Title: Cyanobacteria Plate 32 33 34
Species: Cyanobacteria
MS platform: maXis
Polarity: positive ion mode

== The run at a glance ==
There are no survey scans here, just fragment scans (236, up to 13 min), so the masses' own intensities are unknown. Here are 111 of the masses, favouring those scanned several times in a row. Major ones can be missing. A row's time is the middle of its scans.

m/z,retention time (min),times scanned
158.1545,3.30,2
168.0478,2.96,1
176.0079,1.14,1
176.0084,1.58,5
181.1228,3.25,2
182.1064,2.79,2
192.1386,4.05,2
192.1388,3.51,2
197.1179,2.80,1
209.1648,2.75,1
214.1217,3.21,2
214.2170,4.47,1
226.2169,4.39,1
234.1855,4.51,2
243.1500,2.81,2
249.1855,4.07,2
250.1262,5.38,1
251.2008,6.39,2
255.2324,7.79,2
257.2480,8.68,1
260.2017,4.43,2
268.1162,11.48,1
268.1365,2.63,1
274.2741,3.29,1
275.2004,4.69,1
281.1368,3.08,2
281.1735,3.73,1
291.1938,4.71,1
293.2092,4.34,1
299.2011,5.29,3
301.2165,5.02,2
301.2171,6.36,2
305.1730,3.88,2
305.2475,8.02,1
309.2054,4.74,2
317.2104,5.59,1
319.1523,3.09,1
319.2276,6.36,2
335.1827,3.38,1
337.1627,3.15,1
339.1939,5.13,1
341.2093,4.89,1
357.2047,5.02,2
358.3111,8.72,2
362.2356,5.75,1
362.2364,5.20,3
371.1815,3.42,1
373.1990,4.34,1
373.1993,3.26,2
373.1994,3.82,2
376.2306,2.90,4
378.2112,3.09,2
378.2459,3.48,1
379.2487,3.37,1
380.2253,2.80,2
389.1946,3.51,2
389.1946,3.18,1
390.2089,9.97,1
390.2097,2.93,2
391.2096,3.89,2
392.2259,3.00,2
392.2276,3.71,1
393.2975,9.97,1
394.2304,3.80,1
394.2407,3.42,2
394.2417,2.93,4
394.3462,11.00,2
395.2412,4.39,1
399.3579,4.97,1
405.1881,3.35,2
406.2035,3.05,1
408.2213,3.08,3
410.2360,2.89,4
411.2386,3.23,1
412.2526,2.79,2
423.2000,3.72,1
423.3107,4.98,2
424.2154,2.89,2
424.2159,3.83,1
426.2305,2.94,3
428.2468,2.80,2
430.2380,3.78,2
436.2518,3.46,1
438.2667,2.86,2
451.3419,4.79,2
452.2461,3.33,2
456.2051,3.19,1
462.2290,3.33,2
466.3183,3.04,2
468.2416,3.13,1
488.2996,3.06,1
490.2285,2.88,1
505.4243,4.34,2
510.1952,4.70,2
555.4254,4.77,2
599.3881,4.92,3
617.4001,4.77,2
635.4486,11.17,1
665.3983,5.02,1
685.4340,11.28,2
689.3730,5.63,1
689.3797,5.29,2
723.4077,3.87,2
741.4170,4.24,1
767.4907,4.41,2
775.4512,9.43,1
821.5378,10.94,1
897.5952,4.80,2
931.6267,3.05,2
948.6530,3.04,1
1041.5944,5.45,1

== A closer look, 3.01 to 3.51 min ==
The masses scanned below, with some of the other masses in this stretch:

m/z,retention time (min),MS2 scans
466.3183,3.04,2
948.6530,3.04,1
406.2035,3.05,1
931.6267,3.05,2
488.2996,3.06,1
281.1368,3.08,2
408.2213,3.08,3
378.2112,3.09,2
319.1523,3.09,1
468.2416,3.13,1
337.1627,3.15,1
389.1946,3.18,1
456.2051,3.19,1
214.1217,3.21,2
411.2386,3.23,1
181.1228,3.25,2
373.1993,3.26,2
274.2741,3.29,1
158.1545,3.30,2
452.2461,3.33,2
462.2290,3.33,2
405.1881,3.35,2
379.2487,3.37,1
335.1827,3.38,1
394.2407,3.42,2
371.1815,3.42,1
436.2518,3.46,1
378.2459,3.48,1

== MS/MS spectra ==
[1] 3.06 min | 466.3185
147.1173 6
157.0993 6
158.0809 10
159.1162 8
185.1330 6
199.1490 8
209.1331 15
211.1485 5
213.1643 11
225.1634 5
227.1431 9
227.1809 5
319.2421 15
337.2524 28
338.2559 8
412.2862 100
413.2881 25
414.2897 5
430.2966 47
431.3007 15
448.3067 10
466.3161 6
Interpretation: Level 2: glycocholic acid | C26H43NO6 | [M+H]+ | C1CC2(C)C(CC1O)CC(O)C1C2CC(O)C2(C)C(C(C)CCC(=O)NCC(=O)O)CCC12. Compound class: Lipids and lipid-like molecules / Steroids and steroid derivatives.
Fragment ions:
  158.0809 C7H12NO3+ (piece *C(C)CCC(=O)NCC(=O)O)
  159.1162 C12H15+
  185.1330 C14H17+
  199.1490 C15H19+
  209.1331 C16H17+
  211.1485 C16H19+
  213.1643 C16H21+
  225.1634 C17H21+
  227.1431 C16H19O+
  319.2421 C24H31+
  337.2524 C24H33O+
  412.2862 C26H38NO3+ (loss of 3 H2O)
  430.2966 C26H40NO4+ (loss of 2 H2O)
  448.3067 C26H42NO5+ (loss of H2O)
  466.3161 C26H44NO6+ precursor

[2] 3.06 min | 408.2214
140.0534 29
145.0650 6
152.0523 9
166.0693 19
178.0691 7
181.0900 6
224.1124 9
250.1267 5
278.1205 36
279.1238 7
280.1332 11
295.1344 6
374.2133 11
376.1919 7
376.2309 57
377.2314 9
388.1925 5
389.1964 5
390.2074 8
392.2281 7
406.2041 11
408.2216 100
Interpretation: Tentative formulas, best first: C22H34NO4S+, score 0.64. If right, neutral C22H33NO4S, [M+H]+. If C22H34NO4S+: fragments: 390.2074 C22H32NO3S+, 376.1919 C21H30NO3S+, 295.1344 C16H23O3S+, 278.1205 C15H20NO2S+, 250.1267 C14H20NOS+, 181.0900 C7H17O3S+, 178.0691 C10H12NS+, 166.0693 C9H12NS+, 152.0523 C8H10NS+, 145.0650 C10H9O+, 140.0534 C7H10NS+.

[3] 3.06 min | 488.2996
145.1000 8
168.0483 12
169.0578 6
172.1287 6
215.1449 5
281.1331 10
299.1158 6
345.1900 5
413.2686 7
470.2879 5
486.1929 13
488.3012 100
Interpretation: Comes out with scan 1, and together they fit one molecule, C26H43NO6, as [M+H]+ there and [M+Na]+ here. So this ion is probably C26H43NNaO6+.

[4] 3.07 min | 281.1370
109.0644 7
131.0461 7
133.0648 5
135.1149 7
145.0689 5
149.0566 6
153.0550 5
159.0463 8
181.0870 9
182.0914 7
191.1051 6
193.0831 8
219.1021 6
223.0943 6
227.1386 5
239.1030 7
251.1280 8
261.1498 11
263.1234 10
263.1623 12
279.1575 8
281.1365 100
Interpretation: Best ion formula, uncertain: C13H22NaO5+. A better scan would help confirm this.

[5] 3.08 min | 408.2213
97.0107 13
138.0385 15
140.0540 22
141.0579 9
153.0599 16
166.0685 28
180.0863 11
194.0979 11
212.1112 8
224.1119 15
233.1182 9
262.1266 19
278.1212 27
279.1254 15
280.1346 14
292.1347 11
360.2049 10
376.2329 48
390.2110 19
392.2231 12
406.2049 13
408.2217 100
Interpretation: Losses from the precursor: H2O to 390.2110. Tentative formulas, best first: C22H34NO4S+, score 0.51. If right, neutral C22H33NO4S, [M+H]+. If C22H34NO4S+: assigned product ions: 390.2110 C22H32NO3S+, 292.1347 C16H22NO2S+, 280.1346 C15H22NO2S+, 278.1212 C15H20NO2S+, 262.1266 C15H20NOS+, 233.1182 C14H17O3+, 212.1112 C11H18NOS+, 166.0685 C9H12NS+, 97.0107 C5H5S+.

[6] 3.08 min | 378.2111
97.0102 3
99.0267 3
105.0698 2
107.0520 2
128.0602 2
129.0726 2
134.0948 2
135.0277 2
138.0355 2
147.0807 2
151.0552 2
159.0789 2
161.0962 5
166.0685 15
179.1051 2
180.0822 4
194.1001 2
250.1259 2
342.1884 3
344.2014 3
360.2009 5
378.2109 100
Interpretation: Losses from the precursor: H2O to 360.2009, 2 H2O to 342.1884. Fragments with one fitting formula: 151.0552 C12H7+, 105.0698 C8H9+. Tentative formulas, best first: C21H32NO3S+, score 0.20.

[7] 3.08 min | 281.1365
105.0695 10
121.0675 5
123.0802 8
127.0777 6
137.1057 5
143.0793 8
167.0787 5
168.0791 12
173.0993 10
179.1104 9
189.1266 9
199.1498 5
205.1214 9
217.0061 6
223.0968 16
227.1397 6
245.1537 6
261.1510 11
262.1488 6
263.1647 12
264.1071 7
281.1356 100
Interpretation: Best ion formula, uncertain: C13H22NaO5+. A better scan would help confirm this.

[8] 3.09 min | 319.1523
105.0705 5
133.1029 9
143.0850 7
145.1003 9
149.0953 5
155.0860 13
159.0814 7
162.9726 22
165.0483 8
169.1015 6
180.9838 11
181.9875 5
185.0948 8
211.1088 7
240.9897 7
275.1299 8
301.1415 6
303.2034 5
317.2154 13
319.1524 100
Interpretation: Losses from the precursor: H2O to 301.1415. Fragments with one fitting formula: 169.1015 C13H13+, 155.0860 C12H11+, 143.0850 C11H11+, 105.0705 C8H9+.

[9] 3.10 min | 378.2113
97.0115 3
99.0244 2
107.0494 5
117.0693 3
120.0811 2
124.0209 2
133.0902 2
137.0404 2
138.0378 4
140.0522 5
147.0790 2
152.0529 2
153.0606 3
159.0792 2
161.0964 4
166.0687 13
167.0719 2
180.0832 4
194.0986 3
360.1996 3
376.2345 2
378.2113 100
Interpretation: Losses from the precursor: H2O to 360.1996. Fragments with one fitting formula: 120.0811 C8H10N+, 117.0693 C9H9+. Possible markers: 120.0811 (phenylalanine immonium). Tentative formulas, best first: C21H32NO3S+, score 0.24.

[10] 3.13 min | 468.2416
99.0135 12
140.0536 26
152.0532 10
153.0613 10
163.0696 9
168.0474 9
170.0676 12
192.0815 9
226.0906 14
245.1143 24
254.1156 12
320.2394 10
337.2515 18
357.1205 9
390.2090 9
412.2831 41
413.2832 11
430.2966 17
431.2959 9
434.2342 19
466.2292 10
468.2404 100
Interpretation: No confident match or formula.

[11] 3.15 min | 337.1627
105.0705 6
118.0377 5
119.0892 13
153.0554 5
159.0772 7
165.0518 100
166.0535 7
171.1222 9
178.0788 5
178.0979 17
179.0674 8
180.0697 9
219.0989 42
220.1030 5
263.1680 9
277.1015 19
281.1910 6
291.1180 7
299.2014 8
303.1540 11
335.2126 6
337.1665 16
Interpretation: Fragments with one fitting formula: 153.0554 C8H9O3+, 105.0705 C8H9+.

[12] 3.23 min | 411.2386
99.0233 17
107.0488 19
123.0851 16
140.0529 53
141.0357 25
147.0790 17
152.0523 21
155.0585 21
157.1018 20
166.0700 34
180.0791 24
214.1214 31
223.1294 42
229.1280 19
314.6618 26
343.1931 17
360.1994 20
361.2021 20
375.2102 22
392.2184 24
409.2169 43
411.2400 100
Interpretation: Fragments with one fitting formula: 157.1018 C12H13+.

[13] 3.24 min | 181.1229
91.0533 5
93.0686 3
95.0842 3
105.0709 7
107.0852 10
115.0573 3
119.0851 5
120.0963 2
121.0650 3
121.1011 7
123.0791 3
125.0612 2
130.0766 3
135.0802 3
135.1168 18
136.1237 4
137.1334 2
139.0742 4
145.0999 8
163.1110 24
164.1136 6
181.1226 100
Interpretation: [M+H]+ of C11H16O2, probably Dihydroactinidiolide, CC1(C)CCCC2(C)OC(=O)C=C12. (p = 0.80). Likely class: Benzofurans.
Candidates for C11H16O2 [M+H]+, with the chance of each:
  0.80 Dihydroactinidiolide, CC1(C)CCCC2(C)OC(=O)C=C12
  0.20 other
Fragment ions:
  91.0533 C7H7+ (loss of C4H10O2)
  105.0709 C8H9+ (loss of C3H8O2)
  107.0852 C8H11+ (loss of C3H6O2)
  119.0851 C9H11+ (loss of C2H6O2)
  121.0650 C8H9O+ (loss of C3H8O)
  121.1011 C9H13+ (loss of C2H4O2)
  130.0766 C10H10+•
  135.0802 C9H11O+ (loss of C2H6O)
  135.1168 C10H15+ (loss of CH2O2)
  137.1334 C10H17+ (loss of CO2)
  139.0742 C8H11O2+ (loss of C3H6)
  163.1110 C11H15O+ (loss of H2O)
  181.1226 C11H17O2+ precursor

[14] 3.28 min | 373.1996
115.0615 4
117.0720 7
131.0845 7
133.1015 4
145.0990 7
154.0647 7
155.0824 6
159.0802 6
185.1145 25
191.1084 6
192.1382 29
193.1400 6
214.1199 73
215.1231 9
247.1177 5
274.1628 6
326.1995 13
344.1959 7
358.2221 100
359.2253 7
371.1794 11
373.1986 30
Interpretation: Best ion formula, uncertain: C20H30NaO5+. A better scan would help confirm this. Much of the strong signal is not assigned to this ion.

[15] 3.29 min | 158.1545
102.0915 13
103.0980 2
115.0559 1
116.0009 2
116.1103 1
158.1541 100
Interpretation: Likely formula C9H19NO ([M+H]+, ion C9H20NO+). A better scan would help confirm this. (p = 0.84).
Candidates for C9H19NO [M+H]+, with the chance of each:
  0.11 N-(2-methylpropyl)pentanamide, CCCCC(=O)NCC(C)C
  0.89 other
Fragment ions:
  102.0915 C5H12NO+ (loss of C4H8)
  158.1541 C9H20NO+ precursor

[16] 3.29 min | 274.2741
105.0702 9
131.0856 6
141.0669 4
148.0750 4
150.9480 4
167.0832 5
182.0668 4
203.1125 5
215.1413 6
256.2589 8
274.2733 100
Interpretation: Ion formula C16H36NO2+; adduct and structure open. A better scan would help confirm this.

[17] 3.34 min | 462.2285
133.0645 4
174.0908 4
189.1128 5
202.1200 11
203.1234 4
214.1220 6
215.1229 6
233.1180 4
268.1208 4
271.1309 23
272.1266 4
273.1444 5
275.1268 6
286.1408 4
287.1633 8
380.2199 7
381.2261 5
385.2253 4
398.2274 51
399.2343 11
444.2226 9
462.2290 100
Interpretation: [M+Na]+ of C23H37NO5S; a weak lead is LTE4, CCCCCC=CCC=CC=CC=CC(SCC(N)C(=O)O)C(O)CCCC(=O)O or something close to it. A better scan would help confirm this. (p = 0.52).
Candidates for C23H37NO5S [M+Na]+, with the chance of each:
  0.32 LTE4, CCCCCC=CCC=CC=CC=CC(SCC(N)C(=O)O)C(O)CCCC(=O)O
  0.04 14,15-LTE4 (LMFA03020033), CCCCCC(O)C(C=CC=CC=CCC=CCCCC(=O)O)SCC(N)C(=O)O
  0.64 other
Fragment ions:
  133.0645 C9H9O+
  174.0908 C11H12NO+
  189.1128 C9H17O4+
  202.1200 C11H17NNaO+
  214.1220 C14H16NO+
  233.1180 C14H17O3+
  268.1208 C10H22NO5S+ (loss of C13H15Na)
  271.1309 C15H20NaO3+ (loss of C8H17NO2S)
  272.1266 C14H19NNaO3+ (loss of C9H18O2S)
  273.1444 C15H22NaO3+ (loss of C8H15NO2S)
  286.1408 C15H21NNaO3+ (loss of C8H16O2S)
  398.2274 C22H33NNaO4+ (loss of CH4OS)
  462.2290 C23H37NNaO5S+ precursor

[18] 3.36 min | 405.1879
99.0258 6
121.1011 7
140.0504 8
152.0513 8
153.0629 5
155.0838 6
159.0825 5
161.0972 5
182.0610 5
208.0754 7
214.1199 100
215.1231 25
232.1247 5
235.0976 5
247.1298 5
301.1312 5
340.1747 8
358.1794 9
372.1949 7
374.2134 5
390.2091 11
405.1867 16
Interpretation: Fragments with one fitting formula: 140.0504 C10H6N+, 121.1011 C9H13+.

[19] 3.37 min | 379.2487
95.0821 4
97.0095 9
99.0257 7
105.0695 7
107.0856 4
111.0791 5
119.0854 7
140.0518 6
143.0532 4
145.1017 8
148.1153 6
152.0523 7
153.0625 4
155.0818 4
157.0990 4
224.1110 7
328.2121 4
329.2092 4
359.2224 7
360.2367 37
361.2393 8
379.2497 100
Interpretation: Best ion formula, uncertain: C22H35O5+.

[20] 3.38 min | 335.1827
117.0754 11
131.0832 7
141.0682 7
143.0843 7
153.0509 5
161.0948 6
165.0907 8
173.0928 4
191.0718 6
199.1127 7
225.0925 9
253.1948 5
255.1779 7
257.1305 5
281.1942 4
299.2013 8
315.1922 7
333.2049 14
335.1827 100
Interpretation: Best ion formula, uncertain: C17H28NaO5+. A better scan would help confirm this.

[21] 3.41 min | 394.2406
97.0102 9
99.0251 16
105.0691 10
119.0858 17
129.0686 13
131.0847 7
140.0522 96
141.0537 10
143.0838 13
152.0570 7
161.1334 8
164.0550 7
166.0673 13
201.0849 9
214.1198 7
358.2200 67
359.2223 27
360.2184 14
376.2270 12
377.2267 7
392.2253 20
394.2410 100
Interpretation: Losses from the precursor: 2 H2O to 358.2200. Fragments with one fitting formula: 161.1334 C12H17+, 131.0847 C10H11+, 119.0858 C9H11+, 105.0691 C8H9+.

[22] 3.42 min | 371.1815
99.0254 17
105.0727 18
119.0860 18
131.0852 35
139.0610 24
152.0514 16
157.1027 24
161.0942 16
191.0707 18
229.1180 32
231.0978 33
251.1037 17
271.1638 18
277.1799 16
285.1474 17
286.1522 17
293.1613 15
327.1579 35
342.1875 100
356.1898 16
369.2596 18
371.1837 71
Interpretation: Fragments with one fitting formula: 131.0852 C10H11+, 119.0860 C9H11+.

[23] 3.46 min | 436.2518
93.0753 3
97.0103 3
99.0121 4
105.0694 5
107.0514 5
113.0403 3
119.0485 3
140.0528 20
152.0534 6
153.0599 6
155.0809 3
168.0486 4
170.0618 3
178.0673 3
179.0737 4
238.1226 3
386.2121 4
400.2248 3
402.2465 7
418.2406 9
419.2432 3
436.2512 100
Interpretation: Losses from the precursor: H2O to 418.2406. Fragments with one fitting formula: 105.0694 C8H9+.

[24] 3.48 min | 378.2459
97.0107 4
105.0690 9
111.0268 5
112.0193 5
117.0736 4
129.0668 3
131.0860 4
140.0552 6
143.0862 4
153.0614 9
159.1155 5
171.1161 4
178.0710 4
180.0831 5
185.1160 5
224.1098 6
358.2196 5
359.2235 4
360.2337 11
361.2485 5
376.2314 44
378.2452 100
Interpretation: Losses from the precursor: H2O to 360.2337. Fragments with one fitting formula: 143.0862 C11H11+, 131.0860 C10H11+. Tentative formulas, best first: C22H36NO2S+, score 0.46.

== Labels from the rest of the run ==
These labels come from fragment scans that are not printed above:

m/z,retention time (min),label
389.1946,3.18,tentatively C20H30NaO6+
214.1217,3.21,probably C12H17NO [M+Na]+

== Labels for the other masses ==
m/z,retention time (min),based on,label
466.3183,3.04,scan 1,"putatively glycocholic acid, C26H43NO6 [M+H]+"
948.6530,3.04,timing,probably [2M+NH4]+ of the molecule that gives 466.3183 (putatively glycocholic acid)
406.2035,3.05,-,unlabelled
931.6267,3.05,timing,probably [2M+H]+ of the molecule that gives 466.3183 (putatively glycocholic acid)
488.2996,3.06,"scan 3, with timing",probably [M+Na]+ of the molecule that gives 466.3183 (putatively glycocholic acid)
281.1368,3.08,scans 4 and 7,tentatively C13H22NaO5+
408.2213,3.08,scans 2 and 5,unlabelled
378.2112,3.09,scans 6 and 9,unlabelled
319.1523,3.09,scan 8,unlabelled
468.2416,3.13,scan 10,unlabelled
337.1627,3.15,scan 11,unlabelled
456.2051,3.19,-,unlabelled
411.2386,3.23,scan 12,unlabelled
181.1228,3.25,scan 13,"likely Dihydroactinidiolide, C11H16O2 [M+H]+"
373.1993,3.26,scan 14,tentatively C20H30NaO5+ (the spectrum may be mixed)
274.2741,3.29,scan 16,probably C16H36NO2+
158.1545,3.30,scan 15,probably C9H19NO [M+H]+
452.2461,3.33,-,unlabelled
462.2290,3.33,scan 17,"tentatively LTE4 or an isomer, C23H37NO5S [M+Na]+"
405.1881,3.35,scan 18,unlabelled
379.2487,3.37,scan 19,tentatively C22H35O5+
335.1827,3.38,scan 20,tentatively C17H28NaO5+
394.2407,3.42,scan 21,unlabelled
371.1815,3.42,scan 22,unlabelled
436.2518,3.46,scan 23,unlabelled
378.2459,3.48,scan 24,unlabelled

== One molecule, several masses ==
- At 3.04 min, 4 masses probably come from one molecule, putatively glycocholic acid (C26H43NO6): 466.3183 [M+H]+, 488.2996 [M+Na]+, 931.6267 [2M+H]+ and 948.6530 [2M+NH4]+.